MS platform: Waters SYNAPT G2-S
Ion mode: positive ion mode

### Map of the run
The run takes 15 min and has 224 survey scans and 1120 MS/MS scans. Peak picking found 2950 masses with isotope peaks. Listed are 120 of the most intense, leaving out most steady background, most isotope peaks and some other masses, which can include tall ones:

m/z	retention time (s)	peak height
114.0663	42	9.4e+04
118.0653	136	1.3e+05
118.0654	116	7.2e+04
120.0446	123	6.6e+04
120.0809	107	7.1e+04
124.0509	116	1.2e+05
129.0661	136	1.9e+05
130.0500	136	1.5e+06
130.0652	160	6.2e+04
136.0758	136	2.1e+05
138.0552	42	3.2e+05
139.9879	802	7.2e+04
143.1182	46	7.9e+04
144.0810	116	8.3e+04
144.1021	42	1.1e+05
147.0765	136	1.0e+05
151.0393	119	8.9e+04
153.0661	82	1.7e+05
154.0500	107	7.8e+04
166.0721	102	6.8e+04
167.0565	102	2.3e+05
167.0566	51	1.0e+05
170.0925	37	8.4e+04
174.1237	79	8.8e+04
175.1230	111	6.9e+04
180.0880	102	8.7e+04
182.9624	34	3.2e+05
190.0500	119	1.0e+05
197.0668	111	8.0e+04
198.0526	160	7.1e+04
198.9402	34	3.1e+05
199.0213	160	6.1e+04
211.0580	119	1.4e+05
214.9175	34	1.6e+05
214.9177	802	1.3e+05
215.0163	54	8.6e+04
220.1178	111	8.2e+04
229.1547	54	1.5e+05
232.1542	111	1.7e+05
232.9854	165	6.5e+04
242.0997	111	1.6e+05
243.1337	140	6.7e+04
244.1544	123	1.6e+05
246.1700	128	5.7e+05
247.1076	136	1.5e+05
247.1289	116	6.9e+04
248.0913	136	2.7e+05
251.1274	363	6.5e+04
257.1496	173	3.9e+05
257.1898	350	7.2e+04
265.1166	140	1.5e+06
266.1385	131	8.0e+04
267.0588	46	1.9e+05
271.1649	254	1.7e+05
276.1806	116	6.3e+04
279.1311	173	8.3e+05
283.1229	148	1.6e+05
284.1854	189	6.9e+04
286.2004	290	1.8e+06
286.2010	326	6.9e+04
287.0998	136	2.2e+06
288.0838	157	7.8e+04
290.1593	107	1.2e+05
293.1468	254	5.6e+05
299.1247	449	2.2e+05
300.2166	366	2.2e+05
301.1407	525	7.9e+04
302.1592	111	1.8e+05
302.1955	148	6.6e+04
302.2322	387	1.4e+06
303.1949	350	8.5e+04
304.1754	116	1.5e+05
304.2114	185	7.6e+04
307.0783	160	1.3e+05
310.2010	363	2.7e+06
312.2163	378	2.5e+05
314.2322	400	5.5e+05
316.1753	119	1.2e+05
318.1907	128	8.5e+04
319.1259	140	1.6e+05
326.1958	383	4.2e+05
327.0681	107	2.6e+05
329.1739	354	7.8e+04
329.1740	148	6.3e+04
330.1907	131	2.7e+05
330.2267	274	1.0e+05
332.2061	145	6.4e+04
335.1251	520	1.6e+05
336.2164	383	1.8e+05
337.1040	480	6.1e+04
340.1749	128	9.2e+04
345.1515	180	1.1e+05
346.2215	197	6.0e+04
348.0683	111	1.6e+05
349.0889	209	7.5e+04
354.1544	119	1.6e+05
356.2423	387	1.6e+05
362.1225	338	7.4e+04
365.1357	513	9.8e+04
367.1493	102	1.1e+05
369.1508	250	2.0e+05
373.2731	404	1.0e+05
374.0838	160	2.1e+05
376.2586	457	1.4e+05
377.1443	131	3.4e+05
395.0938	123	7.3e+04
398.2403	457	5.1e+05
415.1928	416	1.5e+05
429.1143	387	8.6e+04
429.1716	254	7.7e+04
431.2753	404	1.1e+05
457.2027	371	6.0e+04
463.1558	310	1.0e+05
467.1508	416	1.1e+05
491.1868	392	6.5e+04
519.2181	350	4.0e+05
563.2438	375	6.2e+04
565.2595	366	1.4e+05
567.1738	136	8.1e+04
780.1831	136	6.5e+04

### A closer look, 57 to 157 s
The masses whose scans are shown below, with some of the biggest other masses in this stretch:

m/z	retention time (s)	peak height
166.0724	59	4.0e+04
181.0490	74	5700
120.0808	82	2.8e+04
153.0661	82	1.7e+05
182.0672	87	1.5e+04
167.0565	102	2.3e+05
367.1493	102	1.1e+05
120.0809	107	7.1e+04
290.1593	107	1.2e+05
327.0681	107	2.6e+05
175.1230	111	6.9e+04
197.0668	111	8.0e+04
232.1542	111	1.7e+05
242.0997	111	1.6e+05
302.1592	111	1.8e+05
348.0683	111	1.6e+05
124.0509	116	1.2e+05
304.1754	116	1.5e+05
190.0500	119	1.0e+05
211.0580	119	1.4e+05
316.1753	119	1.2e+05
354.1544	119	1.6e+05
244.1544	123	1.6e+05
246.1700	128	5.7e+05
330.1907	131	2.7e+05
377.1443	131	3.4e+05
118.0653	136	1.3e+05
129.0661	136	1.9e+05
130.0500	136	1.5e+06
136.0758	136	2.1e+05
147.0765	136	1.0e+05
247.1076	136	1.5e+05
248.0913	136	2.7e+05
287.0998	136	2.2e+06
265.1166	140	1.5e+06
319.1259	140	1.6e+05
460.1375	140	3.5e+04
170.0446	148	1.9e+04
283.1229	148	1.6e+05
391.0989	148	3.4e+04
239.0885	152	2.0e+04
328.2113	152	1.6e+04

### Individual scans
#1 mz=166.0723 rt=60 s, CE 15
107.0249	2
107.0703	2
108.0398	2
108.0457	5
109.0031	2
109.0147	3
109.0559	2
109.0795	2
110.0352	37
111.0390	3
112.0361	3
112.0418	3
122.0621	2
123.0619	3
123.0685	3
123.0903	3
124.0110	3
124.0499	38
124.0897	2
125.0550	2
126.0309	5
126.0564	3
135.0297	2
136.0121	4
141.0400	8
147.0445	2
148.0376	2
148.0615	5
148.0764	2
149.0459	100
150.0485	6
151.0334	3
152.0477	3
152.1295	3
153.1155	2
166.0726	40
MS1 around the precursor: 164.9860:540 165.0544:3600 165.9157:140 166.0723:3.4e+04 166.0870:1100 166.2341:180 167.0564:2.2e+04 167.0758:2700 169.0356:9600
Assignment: C6H8N5O+; most likely C6H7N5O as [M+H]+. No structure assigned. (p = 0.96).
Structure candidates for C6H7N5O [M+H]+, most likely first: 1-Methylguanine, Cn1c(N)nc2nc[nH]c2c1=O, p=0.28 | 7-MeG, Cn1cnc2nc(N)nc(O)c21, p=0.06 | 2-amino-9-methanidyl-1,9-dihydropurin-9-ium-6-one, [CH2-][NH+]1C=Nc2c1nc(N)[nH]c2=O, p=0.05 | none of these, p=0.61
Assigned peaks: 166.0726 C6H8N5O+ (precursor) | 149.0459 C6H5N4O+ (NH3 lost) | 148.0615 C6H6N5+ (H2O lost) | 124.0499 C5H6N3O+ (CH2N2 lost) | 110.0352 C4H4N3O+ (C2H4N2 lost)

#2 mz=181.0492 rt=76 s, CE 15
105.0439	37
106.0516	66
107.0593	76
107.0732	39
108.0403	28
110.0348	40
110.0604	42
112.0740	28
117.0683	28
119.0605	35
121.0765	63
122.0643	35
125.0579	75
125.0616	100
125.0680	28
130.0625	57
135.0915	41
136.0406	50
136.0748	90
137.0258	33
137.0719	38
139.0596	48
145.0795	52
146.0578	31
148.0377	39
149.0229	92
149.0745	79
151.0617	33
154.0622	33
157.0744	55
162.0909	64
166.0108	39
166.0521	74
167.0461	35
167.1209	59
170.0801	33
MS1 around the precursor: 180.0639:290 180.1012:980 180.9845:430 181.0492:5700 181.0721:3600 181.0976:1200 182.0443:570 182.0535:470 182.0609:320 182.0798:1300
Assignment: Ion formula probably C9H9O4+. A better scan would help confirm this. Much of the strong signal is not assigned to this ion. The spectrum may be mixed.

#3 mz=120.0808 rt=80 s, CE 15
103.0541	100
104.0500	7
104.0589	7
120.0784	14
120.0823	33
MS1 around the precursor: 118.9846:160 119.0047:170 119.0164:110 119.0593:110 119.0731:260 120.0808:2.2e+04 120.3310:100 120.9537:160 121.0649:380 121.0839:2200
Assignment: The ion is C8H10N+. (p = 1.00).
Assigned peaks: 104.0500 C7H6N+ (CH4 lost) | 103.0541 C8H7+ (NH3 lost)

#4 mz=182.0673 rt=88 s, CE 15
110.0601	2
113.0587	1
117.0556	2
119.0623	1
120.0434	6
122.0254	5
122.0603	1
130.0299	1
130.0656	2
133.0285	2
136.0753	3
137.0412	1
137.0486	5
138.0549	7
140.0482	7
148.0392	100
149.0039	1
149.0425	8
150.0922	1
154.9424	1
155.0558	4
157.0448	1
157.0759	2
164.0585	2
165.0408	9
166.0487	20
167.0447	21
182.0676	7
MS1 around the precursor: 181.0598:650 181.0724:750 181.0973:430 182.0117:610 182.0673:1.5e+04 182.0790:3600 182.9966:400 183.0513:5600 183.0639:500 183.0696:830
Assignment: C6H8N5O2+; most likely C6H7N5O2 as [M+H]+. No structure assigned. (p = 0.86).
Assigned peaks: 182.0676 C6H8N5O2+ (precursor) | 165.0408 C6H5N4O2+ (NH3 lost)

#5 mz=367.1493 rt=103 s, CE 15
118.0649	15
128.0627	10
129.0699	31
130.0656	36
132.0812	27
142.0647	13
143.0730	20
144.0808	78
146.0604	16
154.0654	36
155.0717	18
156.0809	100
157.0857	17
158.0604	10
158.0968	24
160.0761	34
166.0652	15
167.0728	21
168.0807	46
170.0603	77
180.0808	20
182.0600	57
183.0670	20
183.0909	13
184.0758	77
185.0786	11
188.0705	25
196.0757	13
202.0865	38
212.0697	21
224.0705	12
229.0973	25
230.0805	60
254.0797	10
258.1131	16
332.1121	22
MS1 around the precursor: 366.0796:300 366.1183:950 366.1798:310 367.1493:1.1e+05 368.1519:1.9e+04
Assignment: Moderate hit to 1-beta-D-Glucopyranosyl-L-tryptophan, NC(Cc1cn(C2OC(CO)C(O)C(O)C2O)c2ccccc12)C(=O)O; C17H22N2O7 as [M+H]+. The formula is firmer than the structure.
Assigned peaks: 332.1121 C17H18NO6+ (H2O + NH3 lost) | 258.1131 C15H16NO3+ | 230.0805 C13H12NO3+ | 229.0973 C13H13N2O2+ | 202.0865 C12H12NO2+ | 196.0757 C13H10NO+ | 188.0705 C11H10NO2+ | 184.0758 C12H10NO+ | 183.0909 C12H11N2+ | 182.0600 C12H8NO+ | 180.0808 C13H10N+ | 170.0603 C11H8NO+ | 168.0807 C12H10N+ | 166.0652 C12H8N+ | 160.0761 C10H10NO+ | 158.0968 C11H12N+ | 156.0809 C11H10N+ | 146.0604 C9H8NO+ | 144.0808 C10H10N+ | 132.0812 C9H10N+ | 130.0656 C9H8N+ | 129.0699 C10H9+ | 118.0649 C8H8N+

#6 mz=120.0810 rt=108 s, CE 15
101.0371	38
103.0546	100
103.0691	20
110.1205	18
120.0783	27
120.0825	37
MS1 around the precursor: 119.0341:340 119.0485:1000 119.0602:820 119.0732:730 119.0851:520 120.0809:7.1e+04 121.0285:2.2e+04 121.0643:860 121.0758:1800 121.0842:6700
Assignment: The ion is C8H10N+. (p = 0.97).
Assigned peaks: 103.0546 C8H7+ (NH3 lost)

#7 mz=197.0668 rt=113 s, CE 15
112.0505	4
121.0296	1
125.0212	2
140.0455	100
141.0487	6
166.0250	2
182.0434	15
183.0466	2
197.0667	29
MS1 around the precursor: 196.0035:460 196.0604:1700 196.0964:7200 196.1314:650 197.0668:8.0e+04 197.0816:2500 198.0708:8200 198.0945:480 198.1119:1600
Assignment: [M+H]+, C7H8N4O3, c1(=O)c2c([nH]c(=O)n1C)[nH]c(=O)n2C, 1,7-dimethyluric acid [level 2]. (Organoheterocyclic compounds > Imidazopyrimidines).
Assigned peaks: 197.0667 C7H9N4O3+ (precursor) | 166.0250 C6H4N3O3+ (CH5N lost) | 140.0455 C5H6N3O2+ (C2H3NO lost) | 112.0505 C4H6N3O+ (C3H3NO2 lost)

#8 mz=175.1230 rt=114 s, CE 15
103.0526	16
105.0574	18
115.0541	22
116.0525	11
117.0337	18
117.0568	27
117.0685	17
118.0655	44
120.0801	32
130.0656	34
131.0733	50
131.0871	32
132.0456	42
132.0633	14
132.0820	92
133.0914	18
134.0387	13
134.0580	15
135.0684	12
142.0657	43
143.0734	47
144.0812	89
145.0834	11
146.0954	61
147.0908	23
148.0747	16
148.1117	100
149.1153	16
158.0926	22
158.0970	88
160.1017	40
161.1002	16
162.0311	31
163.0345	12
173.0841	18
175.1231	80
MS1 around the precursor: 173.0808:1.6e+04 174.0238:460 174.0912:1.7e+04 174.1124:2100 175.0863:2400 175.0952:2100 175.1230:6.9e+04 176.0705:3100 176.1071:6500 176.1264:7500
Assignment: The ion is C11H15N2+. (p = 0.99).
Assigned peaks: 175.1231 C11H15N2+ (precursor) | 158.0970 C11H12N+ (NH3 lost) | 148.1117 C10H14N+ (HCN lost) | 147.0908 C9H11N2+ (C2H4 lost) | 146.0954 C10H12N+ (CH3N lost) | 144.0812 C10H10N+ (CH5N lost) | 132.0820 C9H10N+ (C2H5N lost) | 130.0656 C9H8N+ (C2H7N lost) | 120.0801 C8H10N+ (C3H5N lost) | 118.0655 C8H8N+ (C3H7N lost) | 115.0541 C9H7+ (C2H8N2 lost)

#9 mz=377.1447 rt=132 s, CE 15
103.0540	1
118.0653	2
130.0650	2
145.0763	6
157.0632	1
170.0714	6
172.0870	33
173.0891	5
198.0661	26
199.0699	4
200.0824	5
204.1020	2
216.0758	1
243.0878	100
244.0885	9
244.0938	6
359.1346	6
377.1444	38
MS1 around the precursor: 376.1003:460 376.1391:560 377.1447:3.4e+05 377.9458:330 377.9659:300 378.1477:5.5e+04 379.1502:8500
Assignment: Putatively Riboflavin (C17H20N4O6, [M+H]+): Cc1cc2nc3c(=O)[nH]c(=O)nc-3n(CC(O)C(O)C(O)CO)c2cc1C A positional isomer or stereoisomer could give the same spectrum. Belongs to Pteridines and derivatives.
Assigned peaks: 377.1444 C17H21N4O6+ (precursor) | 359.1346 C17H19N4O5+ (H2O lost) | 200.0824 C11H10N3O+ | 198.0661 C11H8N3O+ | 172.0870 C10H10N3+

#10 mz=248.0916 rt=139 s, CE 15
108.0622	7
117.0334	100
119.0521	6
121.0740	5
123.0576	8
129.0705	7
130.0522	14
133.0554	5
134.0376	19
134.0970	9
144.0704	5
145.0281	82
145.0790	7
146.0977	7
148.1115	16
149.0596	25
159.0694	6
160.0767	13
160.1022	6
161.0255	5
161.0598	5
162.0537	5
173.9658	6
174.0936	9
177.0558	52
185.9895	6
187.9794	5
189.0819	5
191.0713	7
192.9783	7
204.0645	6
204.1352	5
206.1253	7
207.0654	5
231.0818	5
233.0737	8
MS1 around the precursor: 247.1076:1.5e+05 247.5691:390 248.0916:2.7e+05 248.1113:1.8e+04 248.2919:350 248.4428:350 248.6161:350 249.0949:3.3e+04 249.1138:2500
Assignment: C13H14NO4+; most likely C13H13NO4 as [M+H]+. No structure assigned. (p = 0.77).
Structure candidates for C13H13NO4 [M+H]+, most likely first: 2-cyanoethyl (E)-3-(4-hydroxy-3-methoxyphenyl)prop-2-enoate, COc1cc(C=CC(=O)OCCC#N)ccc1O, p=0.22 | C=CC(=O)NC(=O)C=Cc1ccc(O)c(OC)c1 (in silico), p=0.04 | none of these, p=0.74
Assigned peaks: 207.0654 C11H11O4+ (C2H3N lost) | 204.0645 C11H10NO3+ (C2H4O lost) | 191.0713 C11H11O3+ (C2H3NO lost) | 177.0558 C10H9O3+ (C3H5NO lost) | 162.0537 C9H8NO2+ (C4H6O2 lost) | 161.0598 C10H9O2+ (C3H5NO2 lost) | 160.0767 C10H10NO+ (C3H4O3 lost) | 149.0596 C9H9O2+ (C4H5NO2 lost) | 148.1115 C10H14N+ (C3O4 lost) | 146.0977 C10H12N+ | 145.0281 C9H5O2+ | 134.0970 C9H12N+ | 129.0705 C10H9+ | 117.0334 C8H5O+

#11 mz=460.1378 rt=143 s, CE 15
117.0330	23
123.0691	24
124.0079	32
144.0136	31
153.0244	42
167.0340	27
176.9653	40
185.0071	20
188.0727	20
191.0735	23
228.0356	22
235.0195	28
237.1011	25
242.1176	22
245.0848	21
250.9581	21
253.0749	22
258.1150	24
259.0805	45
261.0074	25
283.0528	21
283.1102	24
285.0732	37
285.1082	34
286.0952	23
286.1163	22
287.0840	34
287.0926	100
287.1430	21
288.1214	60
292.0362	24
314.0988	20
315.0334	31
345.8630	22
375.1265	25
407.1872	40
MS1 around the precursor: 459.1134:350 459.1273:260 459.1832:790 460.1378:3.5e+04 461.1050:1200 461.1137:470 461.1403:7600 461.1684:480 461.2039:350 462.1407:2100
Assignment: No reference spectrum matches. Ranked ion formulas (unconfirmed): C18H26N3O9S+, score 0.23.

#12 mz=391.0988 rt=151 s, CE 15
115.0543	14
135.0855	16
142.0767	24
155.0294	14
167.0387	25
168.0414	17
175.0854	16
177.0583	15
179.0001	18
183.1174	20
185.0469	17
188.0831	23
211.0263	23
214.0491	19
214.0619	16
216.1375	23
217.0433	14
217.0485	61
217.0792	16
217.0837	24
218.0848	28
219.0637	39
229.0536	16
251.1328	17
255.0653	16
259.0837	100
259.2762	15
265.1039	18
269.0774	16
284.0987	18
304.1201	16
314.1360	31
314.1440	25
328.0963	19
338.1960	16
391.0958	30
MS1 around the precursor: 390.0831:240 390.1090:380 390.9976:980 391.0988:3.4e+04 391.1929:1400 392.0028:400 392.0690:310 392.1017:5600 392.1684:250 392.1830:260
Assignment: Ion formula probably C17H20NaO9+. A better scan would help confirm this.

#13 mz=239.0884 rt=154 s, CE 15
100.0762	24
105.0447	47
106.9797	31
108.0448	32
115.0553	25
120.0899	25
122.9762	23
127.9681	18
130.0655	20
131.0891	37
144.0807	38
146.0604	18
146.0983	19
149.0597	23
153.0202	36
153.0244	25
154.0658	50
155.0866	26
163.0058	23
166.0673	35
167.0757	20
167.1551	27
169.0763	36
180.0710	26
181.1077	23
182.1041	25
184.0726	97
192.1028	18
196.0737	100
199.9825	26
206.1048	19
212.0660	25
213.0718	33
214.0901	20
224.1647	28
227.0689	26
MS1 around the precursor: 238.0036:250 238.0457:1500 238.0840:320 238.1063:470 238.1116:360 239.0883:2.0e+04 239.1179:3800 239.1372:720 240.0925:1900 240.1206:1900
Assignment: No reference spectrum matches. No formula scored well. Low-mass fragments fit 155.0866 C12H11+, 144.0807 C10H10N+, 115.0553 C9H7+.

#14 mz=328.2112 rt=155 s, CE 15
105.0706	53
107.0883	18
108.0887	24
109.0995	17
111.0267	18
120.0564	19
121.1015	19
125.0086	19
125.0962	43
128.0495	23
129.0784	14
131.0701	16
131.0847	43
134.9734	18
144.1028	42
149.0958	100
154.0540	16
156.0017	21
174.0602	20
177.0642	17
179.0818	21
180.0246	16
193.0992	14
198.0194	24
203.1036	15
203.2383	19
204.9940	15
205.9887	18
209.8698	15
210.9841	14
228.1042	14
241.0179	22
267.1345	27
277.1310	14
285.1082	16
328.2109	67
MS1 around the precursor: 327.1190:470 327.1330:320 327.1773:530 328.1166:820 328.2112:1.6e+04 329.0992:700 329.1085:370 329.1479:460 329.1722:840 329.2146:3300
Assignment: Ion formula probably C17H30NO5+. The call may need more than this one scan. Much of the strong signal is not assigned to this ion.

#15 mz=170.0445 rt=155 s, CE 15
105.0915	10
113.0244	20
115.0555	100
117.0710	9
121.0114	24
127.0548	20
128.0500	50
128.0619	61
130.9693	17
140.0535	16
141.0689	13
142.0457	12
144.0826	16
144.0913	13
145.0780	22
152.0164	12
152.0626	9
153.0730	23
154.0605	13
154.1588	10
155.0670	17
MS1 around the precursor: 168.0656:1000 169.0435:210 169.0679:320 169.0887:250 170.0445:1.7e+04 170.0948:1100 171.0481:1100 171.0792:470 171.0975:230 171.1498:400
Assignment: Ion formula probably C7H8NO4+. A better scan would help confirm this. Much of the strong signal is not assigned to this ion.

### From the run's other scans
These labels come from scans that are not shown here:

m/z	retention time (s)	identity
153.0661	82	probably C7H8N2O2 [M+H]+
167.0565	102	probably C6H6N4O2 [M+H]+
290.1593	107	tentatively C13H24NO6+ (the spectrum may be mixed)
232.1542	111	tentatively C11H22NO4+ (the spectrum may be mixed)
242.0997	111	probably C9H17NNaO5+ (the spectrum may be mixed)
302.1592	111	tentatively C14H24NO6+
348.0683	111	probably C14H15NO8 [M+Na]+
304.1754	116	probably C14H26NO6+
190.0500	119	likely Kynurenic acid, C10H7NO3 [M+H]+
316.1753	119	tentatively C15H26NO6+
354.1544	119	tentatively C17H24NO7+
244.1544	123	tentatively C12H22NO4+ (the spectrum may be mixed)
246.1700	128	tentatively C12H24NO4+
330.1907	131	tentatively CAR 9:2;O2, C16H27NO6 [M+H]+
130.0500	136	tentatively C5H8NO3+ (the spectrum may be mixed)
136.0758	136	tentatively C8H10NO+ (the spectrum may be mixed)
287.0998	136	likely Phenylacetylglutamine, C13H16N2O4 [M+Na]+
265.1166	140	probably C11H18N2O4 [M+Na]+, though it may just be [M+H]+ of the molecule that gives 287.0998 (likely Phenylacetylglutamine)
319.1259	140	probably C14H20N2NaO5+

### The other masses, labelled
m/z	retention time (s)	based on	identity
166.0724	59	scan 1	probably C6H7N5O [M+H]+
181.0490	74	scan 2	tentatively C9H9O4+ (the spectrum may be mixed)
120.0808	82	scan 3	C8H10N+
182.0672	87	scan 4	probably C6H7N5O2 [M+H]+
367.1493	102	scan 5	tentatively 1-beta-D-Glucopyranosyl-L-tryptophan or an isomer, C17H22N2O7 [M+H]+
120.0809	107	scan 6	C8H10N+
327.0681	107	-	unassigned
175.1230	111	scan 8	C11H15N2+
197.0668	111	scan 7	putatively 1,7-dimethyluric acid, C7H8N4O3 [M+H]+
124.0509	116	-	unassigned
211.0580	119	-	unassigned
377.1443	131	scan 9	putatively Riboflavin, C17H20N4O6 [M+H]+
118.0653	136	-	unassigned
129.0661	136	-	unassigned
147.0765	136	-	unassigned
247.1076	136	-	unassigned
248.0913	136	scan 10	probably C13H13NO4 [M+H]+
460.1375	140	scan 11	unassigned
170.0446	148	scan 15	tentatively C7H8NO4+ (the spectrum may be mixed)
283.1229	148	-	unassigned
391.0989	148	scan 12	tentatively C17H20NaO9+
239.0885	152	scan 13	unassigned
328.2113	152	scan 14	tentatively C17H30NO5+ (the spectrum may be mixed)